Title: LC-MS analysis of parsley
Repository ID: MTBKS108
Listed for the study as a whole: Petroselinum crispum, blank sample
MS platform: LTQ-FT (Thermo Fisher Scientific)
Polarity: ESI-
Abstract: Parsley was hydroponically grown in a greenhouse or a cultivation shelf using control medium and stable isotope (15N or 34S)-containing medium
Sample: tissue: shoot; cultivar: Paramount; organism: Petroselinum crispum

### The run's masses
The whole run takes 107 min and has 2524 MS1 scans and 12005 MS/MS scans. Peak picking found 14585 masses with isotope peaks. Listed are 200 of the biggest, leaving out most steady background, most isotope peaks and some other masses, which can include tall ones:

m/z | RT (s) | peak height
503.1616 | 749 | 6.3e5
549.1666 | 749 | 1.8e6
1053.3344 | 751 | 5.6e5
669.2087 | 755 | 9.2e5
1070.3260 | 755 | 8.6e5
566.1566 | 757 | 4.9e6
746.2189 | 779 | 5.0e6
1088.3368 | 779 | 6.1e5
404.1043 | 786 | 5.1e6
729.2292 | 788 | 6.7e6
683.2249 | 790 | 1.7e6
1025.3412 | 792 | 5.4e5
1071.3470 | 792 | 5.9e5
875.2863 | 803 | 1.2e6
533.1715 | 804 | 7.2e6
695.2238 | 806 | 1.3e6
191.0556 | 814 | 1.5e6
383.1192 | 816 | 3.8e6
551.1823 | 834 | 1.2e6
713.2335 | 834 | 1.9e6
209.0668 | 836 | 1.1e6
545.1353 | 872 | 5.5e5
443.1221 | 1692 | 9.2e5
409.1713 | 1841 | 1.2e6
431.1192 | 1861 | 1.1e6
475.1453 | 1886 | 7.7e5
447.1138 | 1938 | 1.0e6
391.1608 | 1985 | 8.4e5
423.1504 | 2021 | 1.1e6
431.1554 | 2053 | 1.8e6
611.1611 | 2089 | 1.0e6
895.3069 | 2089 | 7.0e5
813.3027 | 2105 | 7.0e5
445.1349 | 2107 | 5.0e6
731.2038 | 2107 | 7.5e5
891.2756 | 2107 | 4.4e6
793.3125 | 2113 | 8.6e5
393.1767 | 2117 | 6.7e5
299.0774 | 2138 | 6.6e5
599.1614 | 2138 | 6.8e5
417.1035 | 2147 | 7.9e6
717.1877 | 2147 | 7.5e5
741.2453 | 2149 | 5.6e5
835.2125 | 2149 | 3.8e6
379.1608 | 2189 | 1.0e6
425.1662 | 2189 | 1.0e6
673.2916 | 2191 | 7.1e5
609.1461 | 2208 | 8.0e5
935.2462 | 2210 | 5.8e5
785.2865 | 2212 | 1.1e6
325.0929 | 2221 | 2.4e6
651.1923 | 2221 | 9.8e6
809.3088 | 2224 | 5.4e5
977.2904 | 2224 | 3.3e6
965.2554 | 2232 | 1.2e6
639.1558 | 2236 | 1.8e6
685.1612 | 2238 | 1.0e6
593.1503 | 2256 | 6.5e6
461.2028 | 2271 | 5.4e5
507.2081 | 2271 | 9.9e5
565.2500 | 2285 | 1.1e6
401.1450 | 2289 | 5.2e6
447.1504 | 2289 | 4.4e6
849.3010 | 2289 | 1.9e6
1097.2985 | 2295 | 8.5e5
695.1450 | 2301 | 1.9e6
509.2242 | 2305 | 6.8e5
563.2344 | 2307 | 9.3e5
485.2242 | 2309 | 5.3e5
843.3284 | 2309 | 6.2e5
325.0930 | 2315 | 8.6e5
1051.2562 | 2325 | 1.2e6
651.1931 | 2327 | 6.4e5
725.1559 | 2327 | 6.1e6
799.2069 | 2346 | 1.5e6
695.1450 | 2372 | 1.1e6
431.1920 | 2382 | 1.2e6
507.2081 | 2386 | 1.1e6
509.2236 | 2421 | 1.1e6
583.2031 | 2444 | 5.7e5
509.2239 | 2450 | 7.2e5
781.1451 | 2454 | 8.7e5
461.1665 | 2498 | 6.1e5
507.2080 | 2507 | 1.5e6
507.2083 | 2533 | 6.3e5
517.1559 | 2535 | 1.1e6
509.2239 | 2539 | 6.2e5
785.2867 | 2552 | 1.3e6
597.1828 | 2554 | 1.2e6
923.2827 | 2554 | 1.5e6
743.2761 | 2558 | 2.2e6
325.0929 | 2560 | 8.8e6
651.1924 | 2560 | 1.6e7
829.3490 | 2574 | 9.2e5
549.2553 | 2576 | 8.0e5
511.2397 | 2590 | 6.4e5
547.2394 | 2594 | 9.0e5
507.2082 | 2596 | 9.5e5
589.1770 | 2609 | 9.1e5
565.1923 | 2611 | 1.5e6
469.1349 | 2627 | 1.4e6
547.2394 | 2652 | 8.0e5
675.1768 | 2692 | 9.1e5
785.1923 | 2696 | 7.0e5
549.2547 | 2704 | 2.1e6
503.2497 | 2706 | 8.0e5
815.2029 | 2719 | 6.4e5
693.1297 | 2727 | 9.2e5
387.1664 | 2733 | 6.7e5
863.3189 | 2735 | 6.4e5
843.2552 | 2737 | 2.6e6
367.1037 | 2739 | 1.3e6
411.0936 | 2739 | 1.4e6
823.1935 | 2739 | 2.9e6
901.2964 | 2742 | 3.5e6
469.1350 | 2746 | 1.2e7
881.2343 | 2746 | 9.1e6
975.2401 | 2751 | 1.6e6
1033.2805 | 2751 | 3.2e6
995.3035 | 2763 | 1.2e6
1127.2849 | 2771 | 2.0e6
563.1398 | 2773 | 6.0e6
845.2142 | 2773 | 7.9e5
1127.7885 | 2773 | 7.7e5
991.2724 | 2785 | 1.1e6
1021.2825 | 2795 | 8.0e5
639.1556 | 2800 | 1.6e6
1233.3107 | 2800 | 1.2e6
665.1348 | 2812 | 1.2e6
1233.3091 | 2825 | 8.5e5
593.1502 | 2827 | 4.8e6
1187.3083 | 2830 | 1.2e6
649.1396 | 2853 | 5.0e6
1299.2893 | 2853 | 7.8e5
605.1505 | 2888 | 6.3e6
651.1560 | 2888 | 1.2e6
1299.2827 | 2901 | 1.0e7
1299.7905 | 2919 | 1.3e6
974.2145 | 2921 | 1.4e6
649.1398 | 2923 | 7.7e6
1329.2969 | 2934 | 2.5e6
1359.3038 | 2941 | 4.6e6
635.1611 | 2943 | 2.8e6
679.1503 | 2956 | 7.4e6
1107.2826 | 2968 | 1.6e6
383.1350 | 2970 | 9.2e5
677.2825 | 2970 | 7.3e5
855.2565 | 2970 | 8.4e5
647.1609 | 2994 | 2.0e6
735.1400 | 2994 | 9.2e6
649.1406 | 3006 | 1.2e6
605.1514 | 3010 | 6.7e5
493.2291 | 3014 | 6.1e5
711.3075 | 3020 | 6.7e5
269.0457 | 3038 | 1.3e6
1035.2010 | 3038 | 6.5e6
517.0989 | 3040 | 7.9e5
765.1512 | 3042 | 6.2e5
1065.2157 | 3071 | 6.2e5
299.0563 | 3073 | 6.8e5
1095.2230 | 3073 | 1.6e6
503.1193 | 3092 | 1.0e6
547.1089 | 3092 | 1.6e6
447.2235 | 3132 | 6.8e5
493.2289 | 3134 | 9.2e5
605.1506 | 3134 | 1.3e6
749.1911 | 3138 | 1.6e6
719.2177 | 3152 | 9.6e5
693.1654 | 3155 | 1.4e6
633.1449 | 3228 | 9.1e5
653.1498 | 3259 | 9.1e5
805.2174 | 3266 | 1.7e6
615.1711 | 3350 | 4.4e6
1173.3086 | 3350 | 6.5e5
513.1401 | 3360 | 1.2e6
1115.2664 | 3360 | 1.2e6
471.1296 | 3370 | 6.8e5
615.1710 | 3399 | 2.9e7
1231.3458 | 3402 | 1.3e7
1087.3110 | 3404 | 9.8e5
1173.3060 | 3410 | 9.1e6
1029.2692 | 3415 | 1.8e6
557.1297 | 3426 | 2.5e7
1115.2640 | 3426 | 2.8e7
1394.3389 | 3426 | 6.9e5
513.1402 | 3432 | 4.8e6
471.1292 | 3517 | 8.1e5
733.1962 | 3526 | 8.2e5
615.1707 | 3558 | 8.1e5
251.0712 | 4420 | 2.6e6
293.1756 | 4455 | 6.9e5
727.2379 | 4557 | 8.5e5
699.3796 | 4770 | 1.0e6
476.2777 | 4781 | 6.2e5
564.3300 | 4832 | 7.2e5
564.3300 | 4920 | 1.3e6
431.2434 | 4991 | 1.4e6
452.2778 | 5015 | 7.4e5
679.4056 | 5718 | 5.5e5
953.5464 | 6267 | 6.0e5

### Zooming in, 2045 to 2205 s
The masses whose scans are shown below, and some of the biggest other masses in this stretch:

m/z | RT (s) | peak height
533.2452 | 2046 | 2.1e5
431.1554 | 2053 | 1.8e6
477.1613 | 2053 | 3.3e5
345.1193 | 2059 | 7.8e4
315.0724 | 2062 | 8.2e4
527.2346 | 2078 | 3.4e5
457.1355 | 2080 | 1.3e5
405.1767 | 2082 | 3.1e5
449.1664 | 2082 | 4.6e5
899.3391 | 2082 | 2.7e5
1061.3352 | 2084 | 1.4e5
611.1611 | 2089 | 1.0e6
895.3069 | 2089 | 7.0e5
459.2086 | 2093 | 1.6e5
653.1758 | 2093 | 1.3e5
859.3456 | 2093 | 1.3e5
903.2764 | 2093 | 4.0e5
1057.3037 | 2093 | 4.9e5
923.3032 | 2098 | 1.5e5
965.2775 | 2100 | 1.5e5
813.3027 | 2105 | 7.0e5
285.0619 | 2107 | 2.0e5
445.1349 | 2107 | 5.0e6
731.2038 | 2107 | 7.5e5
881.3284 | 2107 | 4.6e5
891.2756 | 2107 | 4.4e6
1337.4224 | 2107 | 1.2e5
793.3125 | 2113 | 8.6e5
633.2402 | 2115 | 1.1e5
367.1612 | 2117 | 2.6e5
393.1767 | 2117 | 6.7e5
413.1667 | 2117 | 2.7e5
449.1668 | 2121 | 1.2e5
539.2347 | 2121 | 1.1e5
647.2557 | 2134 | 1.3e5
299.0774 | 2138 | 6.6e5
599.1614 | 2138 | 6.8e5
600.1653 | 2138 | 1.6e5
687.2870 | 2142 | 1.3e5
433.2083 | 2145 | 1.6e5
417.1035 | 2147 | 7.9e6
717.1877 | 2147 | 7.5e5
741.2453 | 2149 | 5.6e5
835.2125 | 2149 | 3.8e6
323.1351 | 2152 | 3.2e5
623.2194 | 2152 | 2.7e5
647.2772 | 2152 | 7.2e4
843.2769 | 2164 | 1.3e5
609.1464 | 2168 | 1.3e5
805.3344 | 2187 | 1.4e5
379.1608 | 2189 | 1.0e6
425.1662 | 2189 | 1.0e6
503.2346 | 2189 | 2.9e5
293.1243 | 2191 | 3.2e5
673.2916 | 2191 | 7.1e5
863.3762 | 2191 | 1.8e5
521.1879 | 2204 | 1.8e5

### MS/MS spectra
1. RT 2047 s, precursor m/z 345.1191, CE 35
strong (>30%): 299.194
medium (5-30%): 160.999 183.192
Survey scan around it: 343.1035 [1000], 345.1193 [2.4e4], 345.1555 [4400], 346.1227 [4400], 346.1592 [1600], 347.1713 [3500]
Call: Best ion formula, uncertain: C15H21O9-. A better scan would help confirm this. Some main peaks are unassigned, so the spectrum may be mixed.

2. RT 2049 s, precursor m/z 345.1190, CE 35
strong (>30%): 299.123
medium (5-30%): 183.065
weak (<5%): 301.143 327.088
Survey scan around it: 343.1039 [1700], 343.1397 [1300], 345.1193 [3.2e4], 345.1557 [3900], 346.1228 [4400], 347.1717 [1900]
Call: Best ion formula, uncertain: C15H21O9-. A better scan would help confirm this. Some main peaks are unassigned, so the spectrum may be mixed.

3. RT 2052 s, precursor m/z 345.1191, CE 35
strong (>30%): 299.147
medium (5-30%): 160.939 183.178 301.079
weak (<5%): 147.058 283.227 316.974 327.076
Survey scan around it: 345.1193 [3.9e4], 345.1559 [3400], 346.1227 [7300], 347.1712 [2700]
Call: Best ion formula, uncertain: C15H21O9-. A better scan would help confirm this. Some main peaks are unassigned, so the spectrum may be mixed.

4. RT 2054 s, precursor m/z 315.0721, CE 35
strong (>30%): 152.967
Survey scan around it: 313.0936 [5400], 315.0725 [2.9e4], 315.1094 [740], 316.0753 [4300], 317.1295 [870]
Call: Best ion formula, uncertain: C13H15O9-. Confidence 0.70.

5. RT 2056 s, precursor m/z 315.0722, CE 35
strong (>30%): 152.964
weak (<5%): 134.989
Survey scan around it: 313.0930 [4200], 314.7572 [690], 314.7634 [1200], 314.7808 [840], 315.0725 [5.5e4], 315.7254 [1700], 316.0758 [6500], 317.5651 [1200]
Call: Best ion formula, uncertain: C15H12FN4OS-. A better scan would help confirm this. Some main peaks are unassigned, so the spectrum may be mixed.

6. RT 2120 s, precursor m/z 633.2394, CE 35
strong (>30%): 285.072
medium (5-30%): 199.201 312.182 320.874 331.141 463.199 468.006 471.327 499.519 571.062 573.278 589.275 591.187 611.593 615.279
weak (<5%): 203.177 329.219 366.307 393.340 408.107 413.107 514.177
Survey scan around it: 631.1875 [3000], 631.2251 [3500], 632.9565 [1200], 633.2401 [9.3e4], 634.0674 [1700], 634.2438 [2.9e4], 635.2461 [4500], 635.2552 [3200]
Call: Best ion formula, uncertain: C28H41O16-. A better scan would help confirm this. Confidence 0.83.
Assigned peaks:
331.141 C15H23O8-
413.107 C18H21O11-
463.199 C24H31O9-

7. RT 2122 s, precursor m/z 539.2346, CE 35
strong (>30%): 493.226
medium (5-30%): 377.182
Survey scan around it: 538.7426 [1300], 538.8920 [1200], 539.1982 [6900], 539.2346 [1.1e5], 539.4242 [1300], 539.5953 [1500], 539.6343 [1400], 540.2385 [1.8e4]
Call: Candidate ion formulas, none certain: C31H34F3N2OS-, score 0.53. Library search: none.

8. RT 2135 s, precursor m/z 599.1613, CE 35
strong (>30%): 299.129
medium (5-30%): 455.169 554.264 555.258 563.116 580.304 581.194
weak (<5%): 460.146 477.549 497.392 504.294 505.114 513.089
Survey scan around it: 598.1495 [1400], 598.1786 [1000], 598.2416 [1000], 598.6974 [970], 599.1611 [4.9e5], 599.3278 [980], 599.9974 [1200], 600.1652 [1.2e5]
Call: Ion formula C26H31O16-; adduct and structure open. Confidence 0.91.
Assigned peaks:
299.129 C18H19O4-

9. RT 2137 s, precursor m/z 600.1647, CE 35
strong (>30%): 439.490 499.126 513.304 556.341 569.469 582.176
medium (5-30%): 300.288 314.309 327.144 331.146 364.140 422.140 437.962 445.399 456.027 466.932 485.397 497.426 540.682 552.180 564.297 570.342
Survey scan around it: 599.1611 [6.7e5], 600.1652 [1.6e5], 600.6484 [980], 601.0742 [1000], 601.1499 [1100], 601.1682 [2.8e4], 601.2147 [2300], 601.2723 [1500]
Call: Best ion formula, uncertain: C26H31O16-. What was isolated is the M+1 isotope of that ion.

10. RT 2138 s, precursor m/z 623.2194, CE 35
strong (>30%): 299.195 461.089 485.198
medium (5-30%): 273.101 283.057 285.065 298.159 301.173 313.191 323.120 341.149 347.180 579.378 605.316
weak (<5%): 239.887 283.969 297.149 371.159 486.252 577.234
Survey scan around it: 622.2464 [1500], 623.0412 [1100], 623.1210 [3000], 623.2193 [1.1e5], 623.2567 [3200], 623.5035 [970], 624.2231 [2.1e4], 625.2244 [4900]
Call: No formula scored well. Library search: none.

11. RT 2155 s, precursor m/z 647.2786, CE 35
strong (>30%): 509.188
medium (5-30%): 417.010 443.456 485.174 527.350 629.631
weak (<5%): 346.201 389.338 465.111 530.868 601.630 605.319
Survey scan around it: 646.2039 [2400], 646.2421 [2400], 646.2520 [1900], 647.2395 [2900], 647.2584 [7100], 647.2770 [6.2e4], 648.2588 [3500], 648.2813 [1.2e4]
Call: Candidate ion formulas, none certain: C25H48N2O15P-, score 0.10. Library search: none.

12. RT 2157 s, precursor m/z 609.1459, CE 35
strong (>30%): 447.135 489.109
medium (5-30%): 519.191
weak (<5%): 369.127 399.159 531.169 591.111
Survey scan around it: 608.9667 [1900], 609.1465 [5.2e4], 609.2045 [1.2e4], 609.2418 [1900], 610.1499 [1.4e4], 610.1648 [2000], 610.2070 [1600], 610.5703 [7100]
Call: Best ion formula, uncertain: C27H29O16-.

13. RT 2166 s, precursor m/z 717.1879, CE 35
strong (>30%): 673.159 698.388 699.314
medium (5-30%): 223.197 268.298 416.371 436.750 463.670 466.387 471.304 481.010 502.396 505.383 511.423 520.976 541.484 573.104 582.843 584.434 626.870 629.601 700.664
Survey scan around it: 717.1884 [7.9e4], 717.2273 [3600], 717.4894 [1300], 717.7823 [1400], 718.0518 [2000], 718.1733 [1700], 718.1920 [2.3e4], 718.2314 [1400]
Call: Best ion formula, uncertain: C30H37O20-. Some main peaks are unassigned, so the spectrum may be mixed.

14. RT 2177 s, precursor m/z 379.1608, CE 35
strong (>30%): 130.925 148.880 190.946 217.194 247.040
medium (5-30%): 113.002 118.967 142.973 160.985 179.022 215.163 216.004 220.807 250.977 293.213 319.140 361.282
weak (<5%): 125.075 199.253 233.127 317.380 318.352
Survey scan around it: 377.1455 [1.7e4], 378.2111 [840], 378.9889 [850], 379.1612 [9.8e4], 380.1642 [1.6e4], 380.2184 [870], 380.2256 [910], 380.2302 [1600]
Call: Best ion formula, uncertain: C16H27O10-. Another ion of the same compound would help confirm this. Some main peaks are unassigned, so the spectrum may be mixed.

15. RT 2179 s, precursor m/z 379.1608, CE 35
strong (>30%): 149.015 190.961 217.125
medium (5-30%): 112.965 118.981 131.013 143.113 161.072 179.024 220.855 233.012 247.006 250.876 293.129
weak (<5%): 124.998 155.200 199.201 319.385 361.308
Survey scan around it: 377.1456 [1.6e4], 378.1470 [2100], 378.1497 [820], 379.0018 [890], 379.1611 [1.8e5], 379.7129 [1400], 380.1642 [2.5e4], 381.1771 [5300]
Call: Best ion formula, uncertain: C16H27O10-. Another ion of the same compound would help confirm this. Some main peaks are unassigned, so the spectrum may be mixed.

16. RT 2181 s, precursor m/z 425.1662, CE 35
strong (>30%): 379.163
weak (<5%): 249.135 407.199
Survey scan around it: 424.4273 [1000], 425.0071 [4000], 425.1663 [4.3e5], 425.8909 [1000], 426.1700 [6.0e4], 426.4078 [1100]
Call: Best ion formula, uncertain: C17H29O12-. A better scan would help confirm this.

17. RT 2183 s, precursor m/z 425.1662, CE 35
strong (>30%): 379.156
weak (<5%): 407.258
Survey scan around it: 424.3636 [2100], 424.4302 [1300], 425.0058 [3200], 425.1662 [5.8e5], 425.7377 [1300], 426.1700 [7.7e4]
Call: Best ion formula, uncertain: C17H29O12-.

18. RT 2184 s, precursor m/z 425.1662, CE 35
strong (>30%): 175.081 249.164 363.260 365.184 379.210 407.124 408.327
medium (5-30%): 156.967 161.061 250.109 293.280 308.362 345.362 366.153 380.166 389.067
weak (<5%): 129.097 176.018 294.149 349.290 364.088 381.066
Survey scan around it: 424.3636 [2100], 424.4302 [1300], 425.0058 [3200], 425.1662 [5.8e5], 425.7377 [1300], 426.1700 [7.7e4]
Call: Best ion formula, uncertain: C17H29O12-. A better scan would help confirm this. Some main peaks are unassigned, so the spectrum may be mixed.

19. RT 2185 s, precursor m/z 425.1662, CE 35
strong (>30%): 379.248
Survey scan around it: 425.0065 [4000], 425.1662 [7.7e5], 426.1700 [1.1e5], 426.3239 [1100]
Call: Best ion formula, uncertain: C17H29O12-. A better scan would help confirm this. Some main peaks are unassigned, so the spectrum may be mixed.

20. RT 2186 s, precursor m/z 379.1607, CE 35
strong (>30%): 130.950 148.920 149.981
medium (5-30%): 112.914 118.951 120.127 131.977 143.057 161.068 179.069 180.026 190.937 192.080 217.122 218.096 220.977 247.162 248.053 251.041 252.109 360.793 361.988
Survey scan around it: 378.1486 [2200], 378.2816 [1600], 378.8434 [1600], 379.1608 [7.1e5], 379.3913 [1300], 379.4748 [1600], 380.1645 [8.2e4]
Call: Best ion formula, uncertain: C16H27O10-. Another ion of the same compound would help confirm this. Some main peaks are unassigned, so the spectrum may be mixed.

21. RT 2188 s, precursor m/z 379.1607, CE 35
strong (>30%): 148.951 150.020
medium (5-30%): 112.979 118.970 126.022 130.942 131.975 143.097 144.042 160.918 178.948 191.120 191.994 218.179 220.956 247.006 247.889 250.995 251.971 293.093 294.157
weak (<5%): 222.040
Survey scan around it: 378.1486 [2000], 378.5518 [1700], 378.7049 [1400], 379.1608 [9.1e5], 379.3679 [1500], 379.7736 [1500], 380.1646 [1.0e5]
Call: Best ion formula, uncertain: C16H27O10-. Another ion of the same compound would help confirm this. Some main peaks are unassigned, so the spectrum may be mixed.

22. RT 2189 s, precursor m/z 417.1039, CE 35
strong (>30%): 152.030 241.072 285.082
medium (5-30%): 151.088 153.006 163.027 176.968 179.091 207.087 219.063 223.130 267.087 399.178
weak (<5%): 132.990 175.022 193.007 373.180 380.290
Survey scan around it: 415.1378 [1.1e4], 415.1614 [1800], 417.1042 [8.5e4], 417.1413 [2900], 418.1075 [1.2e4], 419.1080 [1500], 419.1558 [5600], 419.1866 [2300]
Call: Best ion formula, uncertain: C17H21O12-. Confidence 0.57.
Assigned peaks:
176.968 C4HO8-
207.087 C8H15O6-
241.072 C11H13O6-
267.087 C13H15O6-
285.082 C9H17O10-

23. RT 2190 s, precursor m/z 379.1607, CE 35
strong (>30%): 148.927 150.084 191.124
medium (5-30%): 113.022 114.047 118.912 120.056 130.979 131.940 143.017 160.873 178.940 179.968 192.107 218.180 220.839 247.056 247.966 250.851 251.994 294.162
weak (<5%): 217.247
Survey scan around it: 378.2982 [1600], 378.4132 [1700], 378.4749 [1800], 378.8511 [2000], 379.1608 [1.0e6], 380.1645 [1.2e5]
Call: Best ion formula, uncertain: C16H27O10-. Another ion of the same compound would help confirm this. Some main peaks are unassigned, so the spectrum may be mixed.

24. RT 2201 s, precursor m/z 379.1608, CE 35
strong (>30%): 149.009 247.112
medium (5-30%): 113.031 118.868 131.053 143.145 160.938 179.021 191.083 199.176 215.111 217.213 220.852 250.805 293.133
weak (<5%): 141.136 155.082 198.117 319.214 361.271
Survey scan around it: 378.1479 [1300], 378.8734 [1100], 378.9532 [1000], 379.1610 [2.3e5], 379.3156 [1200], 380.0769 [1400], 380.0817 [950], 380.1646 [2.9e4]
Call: Best ion formula, uncertain: C16H27O10-. Another ion of the same compound would help confirm this. Some main peaks are unassigned, so the spectrum may be mixed.

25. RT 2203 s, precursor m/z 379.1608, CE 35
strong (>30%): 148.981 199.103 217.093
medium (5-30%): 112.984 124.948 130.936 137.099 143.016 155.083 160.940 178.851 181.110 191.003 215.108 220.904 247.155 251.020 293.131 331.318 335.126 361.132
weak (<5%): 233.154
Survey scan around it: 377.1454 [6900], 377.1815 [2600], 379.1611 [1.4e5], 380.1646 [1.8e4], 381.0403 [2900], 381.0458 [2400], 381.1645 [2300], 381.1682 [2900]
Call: Best ion formula, uncertain: C16H27O10-. Some main peaks are unassigned, so the spectrum may be mixed.

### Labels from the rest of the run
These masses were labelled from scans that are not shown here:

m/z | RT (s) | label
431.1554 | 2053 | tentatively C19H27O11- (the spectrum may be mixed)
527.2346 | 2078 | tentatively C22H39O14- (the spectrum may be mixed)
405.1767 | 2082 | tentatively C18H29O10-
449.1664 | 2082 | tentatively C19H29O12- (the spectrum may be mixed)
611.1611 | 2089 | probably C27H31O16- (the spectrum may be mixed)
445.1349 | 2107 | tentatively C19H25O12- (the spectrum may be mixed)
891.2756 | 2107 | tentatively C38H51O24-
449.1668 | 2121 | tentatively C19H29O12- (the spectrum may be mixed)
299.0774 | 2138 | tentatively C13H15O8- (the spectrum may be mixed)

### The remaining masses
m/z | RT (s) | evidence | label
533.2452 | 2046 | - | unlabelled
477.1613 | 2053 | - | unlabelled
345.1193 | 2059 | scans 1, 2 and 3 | tentatively C15H21O9- (the spectrum may be mixed)
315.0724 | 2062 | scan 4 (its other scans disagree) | tentatively C13H15O9-
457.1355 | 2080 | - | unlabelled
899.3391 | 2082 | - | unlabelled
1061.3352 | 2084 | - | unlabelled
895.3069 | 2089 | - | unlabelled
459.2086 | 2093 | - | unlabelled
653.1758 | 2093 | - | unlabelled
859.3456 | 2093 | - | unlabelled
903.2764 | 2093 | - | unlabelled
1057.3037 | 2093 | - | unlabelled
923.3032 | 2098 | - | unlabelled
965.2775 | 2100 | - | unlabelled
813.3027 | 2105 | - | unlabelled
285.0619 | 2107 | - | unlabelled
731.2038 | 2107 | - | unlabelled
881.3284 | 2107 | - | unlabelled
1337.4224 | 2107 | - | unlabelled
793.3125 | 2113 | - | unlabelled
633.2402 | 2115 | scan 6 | tentatively C28H41O16-
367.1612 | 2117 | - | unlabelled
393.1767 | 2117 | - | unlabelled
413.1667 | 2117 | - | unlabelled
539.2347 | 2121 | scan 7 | unlabelled
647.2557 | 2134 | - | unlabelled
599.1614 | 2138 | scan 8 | C26H31O16-
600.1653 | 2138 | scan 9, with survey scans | probably an isotope peak of 599.1614
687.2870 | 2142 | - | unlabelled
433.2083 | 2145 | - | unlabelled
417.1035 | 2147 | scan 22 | tentatively C17H21O12-
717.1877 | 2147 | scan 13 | tentatively C30H37O20- (the spectrum may be mixed)
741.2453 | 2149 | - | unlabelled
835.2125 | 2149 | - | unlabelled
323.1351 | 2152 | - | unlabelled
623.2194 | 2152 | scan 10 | unlabelled
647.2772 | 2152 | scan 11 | unlabelled
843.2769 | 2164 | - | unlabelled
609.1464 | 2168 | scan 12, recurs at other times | tentatively C27H29O16- (perhaps background, or a peak's tail)
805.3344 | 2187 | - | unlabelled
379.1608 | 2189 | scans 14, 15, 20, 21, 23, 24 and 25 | tentatively C16H27O10- (the spectrum may be mixed)
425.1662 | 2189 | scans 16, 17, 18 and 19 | tentatively C17H29O12-
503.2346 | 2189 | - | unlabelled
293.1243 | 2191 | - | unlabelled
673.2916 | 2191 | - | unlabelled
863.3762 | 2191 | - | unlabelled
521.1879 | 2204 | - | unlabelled